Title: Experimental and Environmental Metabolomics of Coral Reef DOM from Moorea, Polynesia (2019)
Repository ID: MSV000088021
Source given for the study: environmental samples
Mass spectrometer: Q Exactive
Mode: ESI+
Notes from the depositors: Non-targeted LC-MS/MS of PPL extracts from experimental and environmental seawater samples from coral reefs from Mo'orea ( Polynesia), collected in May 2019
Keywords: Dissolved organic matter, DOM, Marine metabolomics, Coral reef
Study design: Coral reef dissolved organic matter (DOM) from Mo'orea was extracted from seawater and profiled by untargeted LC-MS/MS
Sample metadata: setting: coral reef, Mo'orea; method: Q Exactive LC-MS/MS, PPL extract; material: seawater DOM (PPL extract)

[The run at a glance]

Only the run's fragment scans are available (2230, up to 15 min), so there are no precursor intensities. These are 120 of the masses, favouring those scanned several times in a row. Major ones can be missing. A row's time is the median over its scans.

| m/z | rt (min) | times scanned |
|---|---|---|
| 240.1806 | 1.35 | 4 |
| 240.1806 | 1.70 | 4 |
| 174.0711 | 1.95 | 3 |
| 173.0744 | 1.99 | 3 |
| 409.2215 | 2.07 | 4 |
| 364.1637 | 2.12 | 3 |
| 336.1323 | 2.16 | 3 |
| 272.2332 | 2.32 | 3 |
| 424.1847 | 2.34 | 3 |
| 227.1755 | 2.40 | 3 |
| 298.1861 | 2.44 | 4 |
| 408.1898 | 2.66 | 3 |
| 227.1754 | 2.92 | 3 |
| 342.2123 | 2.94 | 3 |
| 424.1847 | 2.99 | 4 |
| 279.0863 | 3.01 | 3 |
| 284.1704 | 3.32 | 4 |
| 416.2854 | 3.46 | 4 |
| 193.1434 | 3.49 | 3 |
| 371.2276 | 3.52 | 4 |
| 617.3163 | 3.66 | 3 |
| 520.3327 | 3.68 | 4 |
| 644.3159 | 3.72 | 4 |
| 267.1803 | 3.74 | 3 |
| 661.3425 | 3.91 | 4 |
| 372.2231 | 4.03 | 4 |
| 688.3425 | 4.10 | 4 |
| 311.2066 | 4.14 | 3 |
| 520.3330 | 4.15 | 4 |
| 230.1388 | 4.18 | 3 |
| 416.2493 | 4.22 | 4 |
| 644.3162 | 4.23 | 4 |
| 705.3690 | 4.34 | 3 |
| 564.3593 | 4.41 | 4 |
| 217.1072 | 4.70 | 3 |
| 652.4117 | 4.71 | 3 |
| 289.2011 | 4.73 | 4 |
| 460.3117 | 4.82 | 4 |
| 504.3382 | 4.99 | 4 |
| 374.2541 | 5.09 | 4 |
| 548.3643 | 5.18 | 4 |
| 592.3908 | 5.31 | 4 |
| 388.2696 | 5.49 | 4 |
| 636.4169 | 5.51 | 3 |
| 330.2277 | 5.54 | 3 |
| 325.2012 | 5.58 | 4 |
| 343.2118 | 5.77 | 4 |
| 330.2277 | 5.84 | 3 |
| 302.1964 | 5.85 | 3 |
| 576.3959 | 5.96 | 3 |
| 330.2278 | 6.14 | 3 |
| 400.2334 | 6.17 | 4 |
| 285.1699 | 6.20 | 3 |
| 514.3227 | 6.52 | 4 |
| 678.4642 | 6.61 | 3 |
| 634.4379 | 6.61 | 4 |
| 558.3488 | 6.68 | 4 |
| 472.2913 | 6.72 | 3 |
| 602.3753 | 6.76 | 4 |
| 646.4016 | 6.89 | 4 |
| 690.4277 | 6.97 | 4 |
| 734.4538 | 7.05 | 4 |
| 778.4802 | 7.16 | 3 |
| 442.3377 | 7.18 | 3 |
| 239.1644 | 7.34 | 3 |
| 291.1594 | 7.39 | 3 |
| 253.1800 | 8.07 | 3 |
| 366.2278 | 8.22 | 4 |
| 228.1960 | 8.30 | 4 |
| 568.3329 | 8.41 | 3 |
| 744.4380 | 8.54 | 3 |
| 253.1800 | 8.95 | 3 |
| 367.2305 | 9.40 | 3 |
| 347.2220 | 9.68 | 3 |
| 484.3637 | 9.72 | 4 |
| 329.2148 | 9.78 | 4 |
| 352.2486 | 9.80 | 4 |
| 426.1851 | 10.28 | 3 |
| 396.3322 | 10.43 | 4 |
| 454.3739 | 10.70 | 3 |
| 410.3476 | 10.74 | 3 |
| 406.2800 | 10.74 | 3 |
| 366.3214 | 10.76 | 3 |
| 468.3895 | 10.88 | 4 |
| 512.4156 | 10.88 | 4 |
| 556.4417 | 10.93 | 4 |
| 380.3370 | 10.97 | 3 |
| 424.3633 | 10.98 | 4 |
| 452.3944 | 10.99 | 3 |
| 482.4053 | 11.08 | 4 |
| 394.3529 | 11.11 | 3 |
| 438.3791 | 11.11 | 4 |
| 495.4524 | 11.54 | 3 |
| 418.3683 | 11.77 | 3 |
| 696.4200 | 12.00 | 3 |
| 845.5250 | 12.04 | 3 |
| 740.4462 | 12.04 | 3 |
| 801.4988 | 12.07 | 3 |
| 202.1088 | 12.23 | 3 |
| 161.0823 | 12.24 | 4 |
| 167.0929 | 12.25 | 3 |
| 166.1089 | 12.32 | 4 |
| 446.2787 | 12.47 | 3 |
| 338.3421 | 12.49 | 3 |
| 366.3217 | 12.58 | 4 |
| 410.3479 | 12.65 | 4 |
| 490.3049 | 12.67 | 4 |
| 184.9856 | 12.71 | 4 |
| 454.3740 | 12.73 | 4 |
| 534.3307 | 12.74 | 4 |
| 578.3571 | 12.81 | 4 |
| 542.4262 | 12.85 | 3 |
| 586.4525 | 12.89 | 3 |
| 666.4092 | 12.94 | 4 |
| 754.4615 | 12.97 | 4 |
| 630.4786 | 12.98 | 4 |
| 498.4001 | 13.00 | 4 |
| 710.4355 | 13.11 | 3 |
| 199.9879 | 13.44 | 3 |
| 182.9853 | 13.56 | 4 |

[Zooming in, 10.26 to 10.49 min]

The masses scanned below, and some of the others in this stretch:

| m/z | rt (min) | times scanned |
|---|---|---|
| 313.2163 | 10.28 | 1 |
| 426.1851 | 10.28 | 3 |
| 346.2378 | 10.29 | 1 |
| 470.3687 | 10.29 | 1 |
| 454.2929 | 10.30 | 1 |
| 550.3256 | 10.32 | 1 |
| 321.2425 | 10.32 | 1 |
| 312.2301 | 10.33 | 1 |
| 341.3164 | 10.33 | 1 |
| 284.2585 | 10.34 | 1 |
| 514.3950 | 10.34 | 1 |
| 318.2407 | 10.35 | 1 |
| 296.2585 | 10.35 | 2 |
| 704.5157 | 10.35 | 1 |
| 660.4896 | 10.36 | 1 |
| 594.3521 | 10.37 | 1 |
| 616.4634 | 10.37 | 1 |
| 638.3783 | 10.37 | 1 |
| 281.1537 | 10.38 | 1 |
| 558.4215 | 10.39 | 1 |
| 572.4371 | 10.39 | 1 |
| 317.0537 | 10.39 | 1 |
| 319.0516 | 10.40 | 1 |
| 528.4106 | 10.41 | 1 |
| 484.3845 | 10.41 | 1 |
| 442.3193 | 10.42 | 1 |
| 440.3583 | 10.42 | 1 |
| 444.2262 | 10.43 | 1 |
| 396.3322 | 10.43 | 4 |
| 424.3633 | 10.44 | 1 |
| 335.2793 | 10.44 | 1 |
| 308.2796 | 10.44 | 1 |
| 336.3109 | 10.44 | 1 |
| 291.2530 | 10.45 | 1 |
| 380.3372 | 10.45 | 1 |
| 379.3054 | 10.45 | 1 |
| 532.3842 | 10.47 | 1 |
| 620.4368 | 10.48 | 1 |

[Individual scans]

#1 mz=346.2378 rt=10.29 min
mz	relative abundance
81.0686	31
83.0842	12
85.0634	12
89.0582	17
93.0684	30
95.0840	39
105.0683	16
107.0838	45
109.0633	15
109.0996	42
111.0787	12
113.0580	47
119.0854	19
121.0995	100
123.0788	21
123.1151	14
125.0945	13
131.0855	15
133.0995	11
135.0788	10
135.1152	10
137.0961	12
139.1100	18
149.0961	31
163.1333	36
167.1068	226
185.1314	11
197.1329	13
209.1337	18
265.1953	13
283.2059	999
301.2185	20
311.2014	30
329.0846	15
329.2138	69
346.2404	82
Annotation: The ion is C21H32NO3+. Confidence 0.98.
Peaks: 346.2404: C21H32NO3+ precursor | 283.2059: C20H27O+ | 167.1068: C10H15O2+

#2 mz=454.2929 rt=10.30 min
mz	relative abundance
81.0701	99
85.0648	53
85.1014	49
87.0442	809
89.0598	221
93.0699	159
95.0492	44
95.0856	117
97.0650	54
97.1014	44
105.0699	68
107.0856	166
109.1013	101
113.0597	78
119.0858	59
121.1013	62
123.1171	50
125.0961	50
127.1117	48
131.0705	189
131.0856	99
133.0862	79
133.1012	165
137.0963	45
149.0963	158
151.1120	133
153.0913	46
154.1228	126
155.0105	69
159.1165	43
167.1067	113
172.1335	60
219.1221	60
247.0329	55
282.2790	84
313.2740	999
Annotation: Lipid: LPE 16:0 (C21H44NO7P, [M+H]+). The spectrum gives chain length, not branching or attachment site.
Peaks: 313.2740: C19H37O3+ | 282.2790: C18H36NO+ | 172.1335: C9H18NO2+ | 167.1067: C10H15O2+ | 159.1165: C12H15+ | 155.0105: C3H8O5P+ | 154.1228: C9H16NO+ | 153.0913: C9H13O2+ | 151.1120: C10H15O+ | 149.0963: C10H13O+ | 137.0963: C9H13O+ | 131.0856: C10H11+ | 131.0705: C6H11O3+ | 127.1117: C8H15O+ | 125.0961: C8H13O+ | 123.1171: C9H15+ | 121.1013: C9H13+ | 119.0858: C9H11+ | 113.0597: C6H9O2+ | 109.1013: C8H13+ | 107.0856: C8H11+ | 105.0699: C8H9+ | 97.1014: C7H13+ | 97.0650: C6H9O+ | 95.0856: C7H11+ | 95.0492: C6H7O+ | 93.0699: C7H9+ | 89.0598: C4H9O2+ | 87.0442: C4H7O2+ | 85.1014: C6H13+ | 85.0648: C5H9O+ | 81.0701: C6H9+

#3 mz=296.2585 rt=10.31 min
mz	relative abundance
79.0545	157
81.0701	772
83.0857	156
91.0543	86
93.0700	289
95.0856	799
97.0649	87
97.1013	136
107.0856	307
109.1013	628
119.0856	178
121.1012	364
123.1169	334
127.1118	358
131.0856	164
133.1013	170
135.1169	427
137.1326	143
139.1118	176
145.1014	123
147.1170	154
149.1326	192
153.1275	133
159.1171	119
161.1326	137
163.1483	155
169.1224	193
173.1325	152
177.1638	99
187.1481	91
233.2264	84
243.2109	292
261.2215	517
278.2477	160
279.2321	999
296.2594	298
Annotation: The ion is C18H34NO2+. Confidence 1.00. Likely class: Fatty Acyls.
Peaks: 296.2594: C18H34NO2+ precursor | 279.2321: C18H31O2+ | 278.2477: C18H32NO+ | 261.2215: C18H29O+ | 243.2109: C18H27+ | 233.2264: C17H29+ | 177.1638: C13H21+ | 169.1224: C10H17O2+ | 163.1483: C12H19+ | 161.1326: C12H17+ | 159.1171: C12H15+ | 153.1275: C10H17O+ | 149.1326: C11H17+ | 147.1170: C11H15+ | 145.1014: C11H13+ | 139.1118: C9H15O+ | 137.1326: C10H17+ | 135.1169: C10H15+ | 131.0856: C10H11+ | 127.1118: C8H15O+ | 123.1169: C9H15+ | 121.1012: C9H13+ | 119.0856: C9H11+ | 109.1013: C8H13+ | 107.0856: C8H11+ | 97.1013: C7H13+ | 97.0649: C6H9O+ | 95.0856: C7H11+ | 93.0700: C7H9+ | 91.0543: C7H7+ | 83.0857: C6H11+ | 81.0701: C6H9+ | 79.0545: C6H7+

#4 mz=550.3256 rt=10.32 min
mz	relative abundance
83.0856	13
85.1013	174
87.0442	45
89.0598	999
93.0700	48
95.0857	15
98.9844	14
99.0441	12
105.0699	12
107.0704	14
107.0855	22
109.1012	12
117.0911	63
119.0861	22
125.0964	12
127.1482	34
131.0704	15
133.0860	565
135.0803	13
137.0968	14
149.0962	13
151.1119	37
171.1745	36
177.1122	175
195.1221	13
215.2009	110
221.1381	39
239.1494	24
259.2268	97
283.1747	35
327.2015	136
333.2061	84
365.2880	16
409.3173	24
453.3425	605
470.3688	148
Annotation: Neutral losses: SO3 to 470.3688. Low-mass fragments fit 117.0911 C6H13O2+, 89.0598 C4H9O2+, 85.1013 C6H13+. Commonly read as 89.0598 (polyethylene glycol unit), though other structures fit.

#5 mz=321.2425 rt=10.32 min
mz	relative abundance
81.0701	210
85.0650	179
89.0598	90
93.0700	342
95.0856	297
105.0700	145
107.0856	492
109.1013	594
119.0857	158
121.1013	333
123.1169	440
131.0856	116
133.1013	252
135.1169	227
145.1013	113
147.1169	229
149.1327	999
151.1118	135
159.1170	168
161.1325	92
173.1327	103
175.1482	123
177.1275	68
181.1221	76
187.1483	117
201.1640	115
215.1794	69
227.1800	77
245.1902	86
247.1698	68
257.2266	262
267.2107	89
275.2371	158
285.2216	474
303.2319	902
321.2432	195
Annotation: The ion is C20H33O3+. Confidence 1.00. Likely class: Prenol lipids.
Peaks: 321.2432: C20H33O3+ precursor | 303.2319: C20H31O2+ | 285.2216: C20H29O+ | 275.2371: C19H31O+ | 267.2107: C20H27+ | 257.2266: C19H29+ | 247.1698: C16H23O2+ | 245.1902: C17H25O+ | 227.1800: C17H23+ | 215.1794: C16H23+ | 201.1640: C15H21+ | 187.1483: C14H19+ | 181.1221: C11H17O2+ | 177.1275: C12H17O+ | 175.1482: C13H19+ | 173.1327: C13H17+ | 161.1325: C12H17+ | 159.1170: C12H15+ | 151.1118: C10H15O+ | 149.1327: C11H17+ | 147.1169: C11H15+ | 145.1013: C11H13+ | 135.1169: C10H15+ | 131.0856: C10H11+ | 123.1169: C9H15+ | 121.1013: C9H13+ | 119.0857: C9H11+ | 109.1013: C8H13+ | 107.0856: C8H11+ | 105.0700: C8H9+ | 95.0856: C7H11+ | 93.0700: C7H9+ | 85.0650: C5H9O+ | 81.0701: C6H9+

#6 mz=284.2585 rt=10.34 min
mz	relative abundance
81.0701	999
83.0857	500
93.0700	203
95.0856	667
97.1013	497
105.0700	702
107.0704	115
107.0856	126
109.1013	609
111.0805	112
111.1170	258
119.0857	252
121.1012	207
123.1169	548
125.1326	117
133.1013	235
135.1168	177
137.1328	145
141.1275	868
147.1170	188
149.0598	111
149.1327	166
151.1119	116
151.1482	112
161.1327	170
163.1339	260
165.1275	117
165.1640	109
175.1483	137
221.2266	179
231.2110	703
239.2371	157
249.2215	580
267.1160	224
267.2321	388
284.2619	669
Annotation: The ion is C17H34NO2+. Confidence 1.00.
Peaks: 284.2619: C17H34NO2+ precursor | 267.2321: C17H31O2+ | 249.2215: C17H29O+ | 239.2371: C16H31O+ | 231.2110: C17H27+ | 221.2266: C16H29+ | 165.1640: C12H21+ | 151.1482: C11H19+ | 151.1119: C10H15O+ | 149.1327: C11H17+ | 147.1170: C11H15+ | 141.1275: C9H17O+ | 137.1328: C10H17+ | 135.1168: C10H15+ | 125.1326: C9H17+ | 123.1169: C9H15+ | 121.1012: C9H13+ | 119.0857: C9H11+ | 111.1170: C8H15+ | 111.0805: C7H11O+ | 109.1013: C8H13+ | 107.0856: C8H11+ | 105.0700: C8H9+ | 97.1013: C7H13+ | 95.0856: C7H11+ | 93.0700: C7H9+ | 83.0857: C6H11+ | 81.0701: C6H9+

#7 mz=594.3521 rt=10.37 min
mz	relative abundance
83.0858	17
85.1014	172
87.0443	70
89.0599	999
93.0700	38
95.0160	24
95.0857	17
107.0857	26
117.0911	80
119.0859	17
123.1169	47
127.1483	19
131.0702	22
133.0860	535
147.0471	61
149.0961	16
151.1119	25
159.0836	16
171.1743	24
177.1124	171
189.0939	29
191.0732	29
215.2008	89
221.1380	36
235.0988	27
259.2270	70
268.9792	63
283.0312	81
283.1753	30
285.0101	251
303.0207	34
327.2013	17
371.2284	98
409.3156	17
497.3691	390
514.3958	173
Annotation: Neutral losses: SO3 to 514.3958. Low-mass fragments fit 117.0911 C6H13O2+, 89.0599 C4H9O2+, 87.0443 C4H7O2+, 85.1014 C6H13+. Commonly read as 89.0599 (polyethylene glycol unit), though other structures fit.

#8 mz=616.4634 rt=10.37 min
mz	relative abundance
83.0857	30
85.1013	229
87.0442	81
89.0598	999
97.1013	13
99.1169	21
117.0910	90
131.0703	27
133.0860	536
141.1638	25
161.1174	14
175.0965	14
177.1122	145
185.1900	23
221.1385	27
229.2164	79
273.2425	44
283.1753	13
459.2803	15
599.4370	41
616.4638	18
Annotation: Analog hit: Polidocanol | CCCCCCCCCCCCOCCOCCOCCOCCOCCOCCOCCOCCOCCO | [M+NH4]+ | delta +15.9949 | +O. Formula C30H62O11, [M+NH4]+. Suggests an extra oxygen (hydroxylated or oxidized form). The scaffold is a hypothesis.
Peaks: 616.4638: C30H66NO11+ precursor | 599.4370: C30H63O11+ | 283.1753: C12H27O7+ | 273.2425: C16H33O3+ | 229.2164: C14H29O2+ | 221.1385: C10H21O5+ | 185.1900: C12H25O+ | 177.1122: C8H17O4+ | 175.0965: C8H15O4+ | 161.1174: C8H17O3+ | 131.0703: C6H11O3+ | 117.0910: C6H13O2+ | 99.1169: C7H15+ | 97.1013: C7H13+ | 89.0598: C4H9O2+ | 87.0442: C4H7O2+ | 85.1013: C6H13+ | 83.0857: C6H11+

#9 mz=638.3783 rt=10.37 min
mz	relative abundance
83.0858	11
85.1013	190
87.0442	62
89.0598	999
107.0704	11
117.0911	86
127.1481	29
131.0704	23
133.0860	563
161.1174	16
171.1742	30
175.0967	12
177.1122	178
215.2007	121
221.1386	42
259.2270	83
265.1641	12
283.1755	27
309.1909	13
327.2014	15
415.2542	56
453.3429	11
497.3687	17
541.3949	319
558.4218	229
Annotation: Neutral losses: SO3 to 558.4218. Low-mass fragments fit 117.0911 C6H13O2+, 89.0598 C4H9O2+, 87.0442 C4H7O2+, 85.1013 C6H13+. Commonly read as 89.0598 (polyethylene glycol unit), though other structures fit.

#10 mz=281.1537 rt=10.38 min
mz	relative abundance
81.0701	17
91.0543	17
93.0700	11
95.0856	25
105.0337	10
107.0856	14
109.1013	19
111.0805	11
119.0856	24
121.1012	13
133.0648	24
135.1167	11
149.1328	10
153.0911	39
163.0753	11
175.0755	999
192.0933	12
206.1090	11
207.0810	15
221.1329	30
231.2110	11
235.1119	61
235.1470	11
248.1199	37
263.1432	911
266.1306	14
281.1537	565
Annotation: The ion is C19H21O2+. Confidence 1.00.
Peaks: 281.1537: C19H21O2+ precursor | 263.1432: C19H19O+ | 235.1119: C17H15O+ | 175.0755: C11H11O2+

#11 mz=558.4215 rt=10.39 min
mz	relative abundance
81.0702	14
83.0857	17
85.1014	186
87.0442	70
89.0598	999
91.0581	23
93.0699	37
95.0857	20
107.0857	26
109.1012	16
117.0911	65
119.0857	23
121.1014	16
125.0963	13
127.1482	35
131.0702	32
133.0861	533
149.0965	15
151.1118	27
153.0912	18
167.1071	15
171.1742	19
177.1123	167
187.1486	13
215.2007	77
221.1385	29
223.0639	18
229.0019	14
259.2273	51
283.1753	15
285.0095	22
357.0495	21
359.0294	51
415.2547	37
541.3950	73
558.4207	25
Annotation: The ion is C27H60NO10+. Confidence 1.00. Likely class: Organooxygen compounds.
Peaks: 558.4207: C27H60NO10+ precursor | 541.3950: C27H57O10+ | 259.2273: C15H31O3+ | 215.2007: C13H27O2+ | 177.1123: C8H17O4+ | 117.0911: C6H13O2+ | 89.0598: C4H9O2+ | 87.0442: C4H7O2+ | 85.1014: C6H13+

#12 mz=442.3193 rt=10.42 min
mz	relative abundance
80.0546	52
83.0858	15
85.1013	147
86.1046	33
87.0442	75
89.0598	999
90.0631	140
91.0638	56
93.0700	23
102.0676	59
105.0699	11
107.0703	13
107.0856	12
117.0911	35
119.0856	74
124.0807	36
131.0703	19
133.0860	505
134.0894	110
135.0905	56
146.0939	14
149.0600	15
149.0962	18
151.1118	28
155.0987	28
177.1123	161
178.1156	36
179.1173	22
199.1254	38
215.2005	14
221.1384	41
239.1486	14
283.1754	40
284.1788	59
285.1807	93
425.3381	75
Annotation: Low-mass fragments fit 119.0856 C9H11+, 89.0598 C4H9O2+, 87.0442 C4H7O2+, 85.1013 C6H13+. Commonly read as 89.0598 (polyethylene glycol unit), though other structures fit.

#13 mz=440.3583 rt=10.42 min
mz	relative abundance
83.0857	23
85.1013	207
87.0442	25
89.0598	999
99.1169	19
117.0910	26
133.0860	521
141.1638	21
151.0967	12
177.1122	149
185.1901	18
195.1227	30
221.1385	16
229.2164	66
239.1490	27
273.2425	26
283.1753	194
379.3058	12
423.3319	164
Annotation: Likely formula C22H46O7 ([M+NH4]+, ion C22H50NO7+). Confidence 1.00. Likely class: Organooxygen compounds.
Chance of each structure for C22H46O7 [M+NH4]+: CCCCCCCCCCOCCOCCOCCOCCOCCOCCO: 0.45 | CC(C)CCCCCCCOCCOCCOCCOCCOCCOCCO: 0.06 | other: 0.49
Peaks: 423.3319: C22H47O7+ | 283.1753: C12H27O7+ | 229.2164: C14H29O2+ | 177.1122: C8H17O4+ | 89.0598: C4H9O2+ | 85.1013: C6H13+

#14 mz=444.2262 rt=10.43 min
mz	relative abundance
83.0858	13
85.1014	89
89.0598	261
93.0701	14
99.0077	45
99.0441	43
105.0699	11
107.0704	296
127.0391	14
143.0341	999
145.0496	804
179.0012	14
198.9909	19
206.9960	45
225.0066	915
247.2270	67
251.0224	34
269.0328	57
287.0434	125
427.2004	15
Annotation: Likely formula C18H34O9S ([M+NH4]+, ion C18H38NO9S+). Confidence 0.96.
Chance of each structure for C18H34O9S [M+NH4]+: CCCCCCCCCCOCCOCCOC(=O)CC(C(=O)O)S(=O)(=O)O (in silico): 0.08 | CCCCCCCCCCOCCOCCOC(=O)C(CC(=O)O)S(=O)(=O)O (in silico): 0.05 | other: 0.87
Peaks: 287.0434: C8H15O9S+ | 247.2270: C14H31O3+ | 225.0066: C6H9O7S+ | 206.9960: C6H7O6S+ | 145.0496: C6H9O4+ | 143.0341: C6H7O4+ | 107.0704: C4H11O3+ | 99.0441: C5H7O2+ | 99.0077: C4H3O3+ | 89.0598: C4H9O2+ | 85.1014: C6H13+

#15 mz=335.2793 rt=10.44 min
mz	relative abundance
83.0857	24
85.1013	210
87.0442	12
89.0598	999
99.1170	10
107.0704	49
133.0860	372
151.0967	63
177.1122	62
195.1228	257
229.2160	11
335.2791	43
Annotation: The ion is C18H39O5+. Confidence 1.00.
Peaks: 335.2791: C18H39O5+ precursor | 195.1228: C8H19O5+ | 151.0967: C6H15O4+ | 107.0704: C4H11O3+ | 85.1013: C6H13+

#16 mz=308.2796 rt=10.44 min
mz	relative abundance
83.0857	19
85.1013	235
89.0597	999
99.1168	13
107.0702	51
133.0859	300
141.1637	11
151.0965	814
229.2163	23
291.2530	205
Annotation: [M+NH4]+ of C16H34O4; a weak lead is 2-[2-(2-decoxyethoxy)ethoxy]ethanol, CCCCCCCCCCOCCOCCOCCO or something close to it. Confidence 0.56. Likely class: Organooxygen compounds.
Peaks: 291.2530: C16H35O4+ | 151.0965: C6H15O4+ | 107.0702: C4H11O3+ | 85.1013: C6H13+

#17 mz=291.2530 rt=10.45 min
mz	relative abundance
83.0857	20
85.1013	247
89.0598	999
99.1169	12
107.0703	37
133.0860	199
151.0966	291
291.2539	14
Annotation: Elutes with scan 16, and the two masses fit one molecule, C16H34O4, as [M+NH4]+ there and [M+H]+ here. So this ion is probably C16H35O4+.
Peaks: 291.2539: C16H35O4+ precursor | 151.0966: C6H15O4+ | 85.1013: C6H13+

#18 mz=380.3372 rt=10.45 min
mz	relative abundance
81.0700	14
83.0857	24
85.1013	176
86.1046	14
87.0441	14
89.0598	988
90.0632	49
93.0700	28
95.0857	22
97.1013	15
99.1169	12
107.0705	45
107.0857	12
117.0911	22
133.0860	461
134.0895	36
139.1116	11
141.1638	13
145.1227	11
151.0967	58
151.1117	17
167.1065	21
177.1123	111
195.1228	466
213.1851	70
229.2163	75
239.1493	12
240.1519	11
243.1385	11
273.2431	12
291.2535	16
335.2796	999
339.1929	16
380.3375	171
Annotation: [M+NH4]+ of C20H42O5: 3,6,9,12-Tetraoxatetracosan-1-ol, CCCCCCCCCCCCOCCOCCOCCOCCO, or an isomer much like it. Confidence 0.90. Likely class: Organooxygen compounds.
Chance of each structure for C20H42O5 [M+NH4]+: 3,6,9,12-Tetraoxatetracosan-1-ol, CCCCCCCCCCCCOCCOCCOCCOCCO: 0.28 | other: 0.72
Peaks: 380.3375: C20H46NO5+ precursor | 335.2796: C18H39O5+ | 195.1228: C8H19O5+ | 151.0967: C6H15O4+ | 107.0705: C4H11O3+ | 85.1013: C6H13+

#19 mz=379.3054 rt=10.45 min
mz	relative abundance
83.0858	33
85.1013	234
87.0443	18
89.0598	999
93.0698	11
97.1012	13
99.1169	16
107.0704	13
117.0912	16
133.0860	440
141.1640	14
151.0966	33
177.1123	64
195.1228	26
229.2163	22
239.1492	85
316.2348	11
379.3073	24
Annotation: The ion is C20H43O6+. Confidence 1.00.
Peaks: 379.3073: C20H43O6+ precursor | 239.1492: C10H23O6+ | 177.1123: C8H17O4+ | 89.0598: C4H9O2+ | 85.1013: C6H13+

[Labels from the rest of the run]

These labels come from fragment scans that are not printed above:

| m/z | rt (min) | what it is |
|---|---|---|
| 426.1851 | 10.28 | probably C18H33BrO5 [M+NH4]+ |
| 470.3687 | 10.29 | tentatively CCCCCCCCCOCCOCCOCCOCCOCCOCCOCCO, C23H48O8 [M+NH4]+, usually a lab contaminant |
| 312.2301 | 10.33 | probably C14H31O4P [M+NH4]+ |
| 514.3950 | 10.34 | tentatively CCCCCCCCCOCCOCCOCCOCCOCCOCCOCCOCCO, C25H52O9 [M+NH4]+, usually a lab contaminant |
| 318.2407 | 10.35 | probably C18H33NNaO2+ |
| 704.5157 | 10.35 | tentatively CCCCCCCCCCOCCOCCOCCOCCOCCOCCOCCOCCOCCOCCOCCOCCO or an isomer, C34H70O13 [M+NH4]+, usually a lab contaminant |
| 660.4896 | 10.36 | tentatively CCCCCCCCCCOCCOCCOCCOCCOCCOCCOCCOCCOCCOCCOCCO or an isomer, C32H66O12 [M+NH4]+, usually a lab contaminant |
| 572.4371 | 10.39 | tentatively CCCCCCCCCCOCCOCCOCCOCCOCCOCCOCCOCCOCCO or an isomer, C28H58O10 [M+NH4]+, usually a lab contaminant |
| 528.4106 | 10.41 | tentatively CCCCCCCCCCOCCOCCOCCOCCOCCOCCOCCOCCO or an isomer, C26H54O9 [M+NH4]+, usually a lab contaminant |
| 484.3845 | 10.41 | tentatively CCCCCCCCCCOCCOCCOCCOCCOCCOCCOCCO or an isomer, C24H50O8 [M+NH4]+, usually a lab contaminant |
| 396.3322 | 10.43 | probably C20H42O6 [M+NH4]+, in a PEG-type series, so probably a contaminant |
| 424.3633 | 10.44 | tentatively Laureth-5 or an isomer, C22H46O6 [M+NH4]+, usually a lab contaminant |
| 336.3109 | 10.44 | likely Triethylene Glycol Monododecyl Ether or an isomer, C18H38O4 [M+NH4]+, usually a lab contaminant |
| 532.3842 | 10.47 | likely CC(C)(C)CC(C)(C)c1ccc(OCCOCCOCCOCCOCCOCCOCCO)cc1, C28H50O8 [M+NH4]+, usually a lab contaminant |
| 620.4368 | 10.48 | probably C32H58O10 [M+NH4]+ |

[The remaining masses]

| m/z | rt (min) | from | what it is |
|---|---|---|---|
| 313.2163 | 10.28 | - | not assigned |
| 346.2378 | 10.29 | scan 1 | C21H32NO3+ |
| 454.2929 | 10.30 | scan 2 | LPE 16:0, C21H44NO7P [M+H]+ |
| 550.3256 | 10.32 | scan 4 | not assigned |
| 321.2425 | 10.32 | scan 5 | C20H33O3+ |
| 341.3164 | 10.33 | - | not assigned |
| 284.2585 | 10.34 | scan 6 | C17H34NO2+ |
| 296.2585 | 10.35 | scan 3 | C18H34NO2+ |
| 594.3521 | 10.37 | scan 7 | not assigned |
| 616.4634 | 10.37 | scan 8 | probably C30H62O11 [M+NH4]+, in a PEG-type series, so probably a contaminant |
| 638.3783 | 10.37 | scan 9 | not assigned |
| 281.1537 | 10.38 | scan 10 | C19H21O2+ |
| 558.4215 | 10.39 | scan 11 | C27H60NO10+, in a PEG-type series, so probably a contaminant |
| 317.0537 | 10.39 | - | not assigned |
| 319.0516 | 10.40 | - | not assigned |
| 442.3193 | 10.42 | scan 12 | not assigned |
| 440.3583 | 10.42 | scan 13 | probably C22H46O7 [M+NH4]+, in a PEG-type series, so probably a contaminant |
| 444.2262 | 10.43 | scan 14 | probably C18H34O9S [M+NH4]+ |
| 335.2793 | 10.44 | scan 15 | C18H39O5+ |
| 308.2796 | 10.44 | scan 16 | tentatively 2-[2-(2-decoxyethoxy)ethoxy]ethanol or an isomer, C16H34O4 [M+NH4]+, usually a lab contaminant |
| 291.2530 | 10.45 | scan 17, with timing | probably [M+H]+ of the molecule that gives 308.2796 (tentatively 2-[2-(2-decoxyethoxy)ethoxy]ethanol or an isomer), usually a lab contaminant |
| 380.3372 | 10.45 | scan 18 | 3,6,9,12-Tetraoxatetracosan-1-ol or an isomer, C20H42O5 [M+NH4]+, usually a lab contaminant |
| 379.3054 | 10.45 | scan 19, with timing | probably [M+H]+ of the molecule that gives 396.3322 (C20H42O6), in a PEG-type series, so probably a contaminant |

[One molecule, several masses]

- At 10.43 min, 2 masses probably come from one molecule, C20H42O6, in a PEG-type series, so probably a contaminant: 396.3322 [M+NH4]+ and 379.3054 [M+H]+.
- At 10.44 min, 2 masses probably come from one molecule, tentatively 2-[2-(2-decoxyethoxy)ethoxy]ethanol or an isomer (C16H34O4), usually a lab contaminant: 308.2796 [M+NH4]+ and 291.2530 [M+H]+.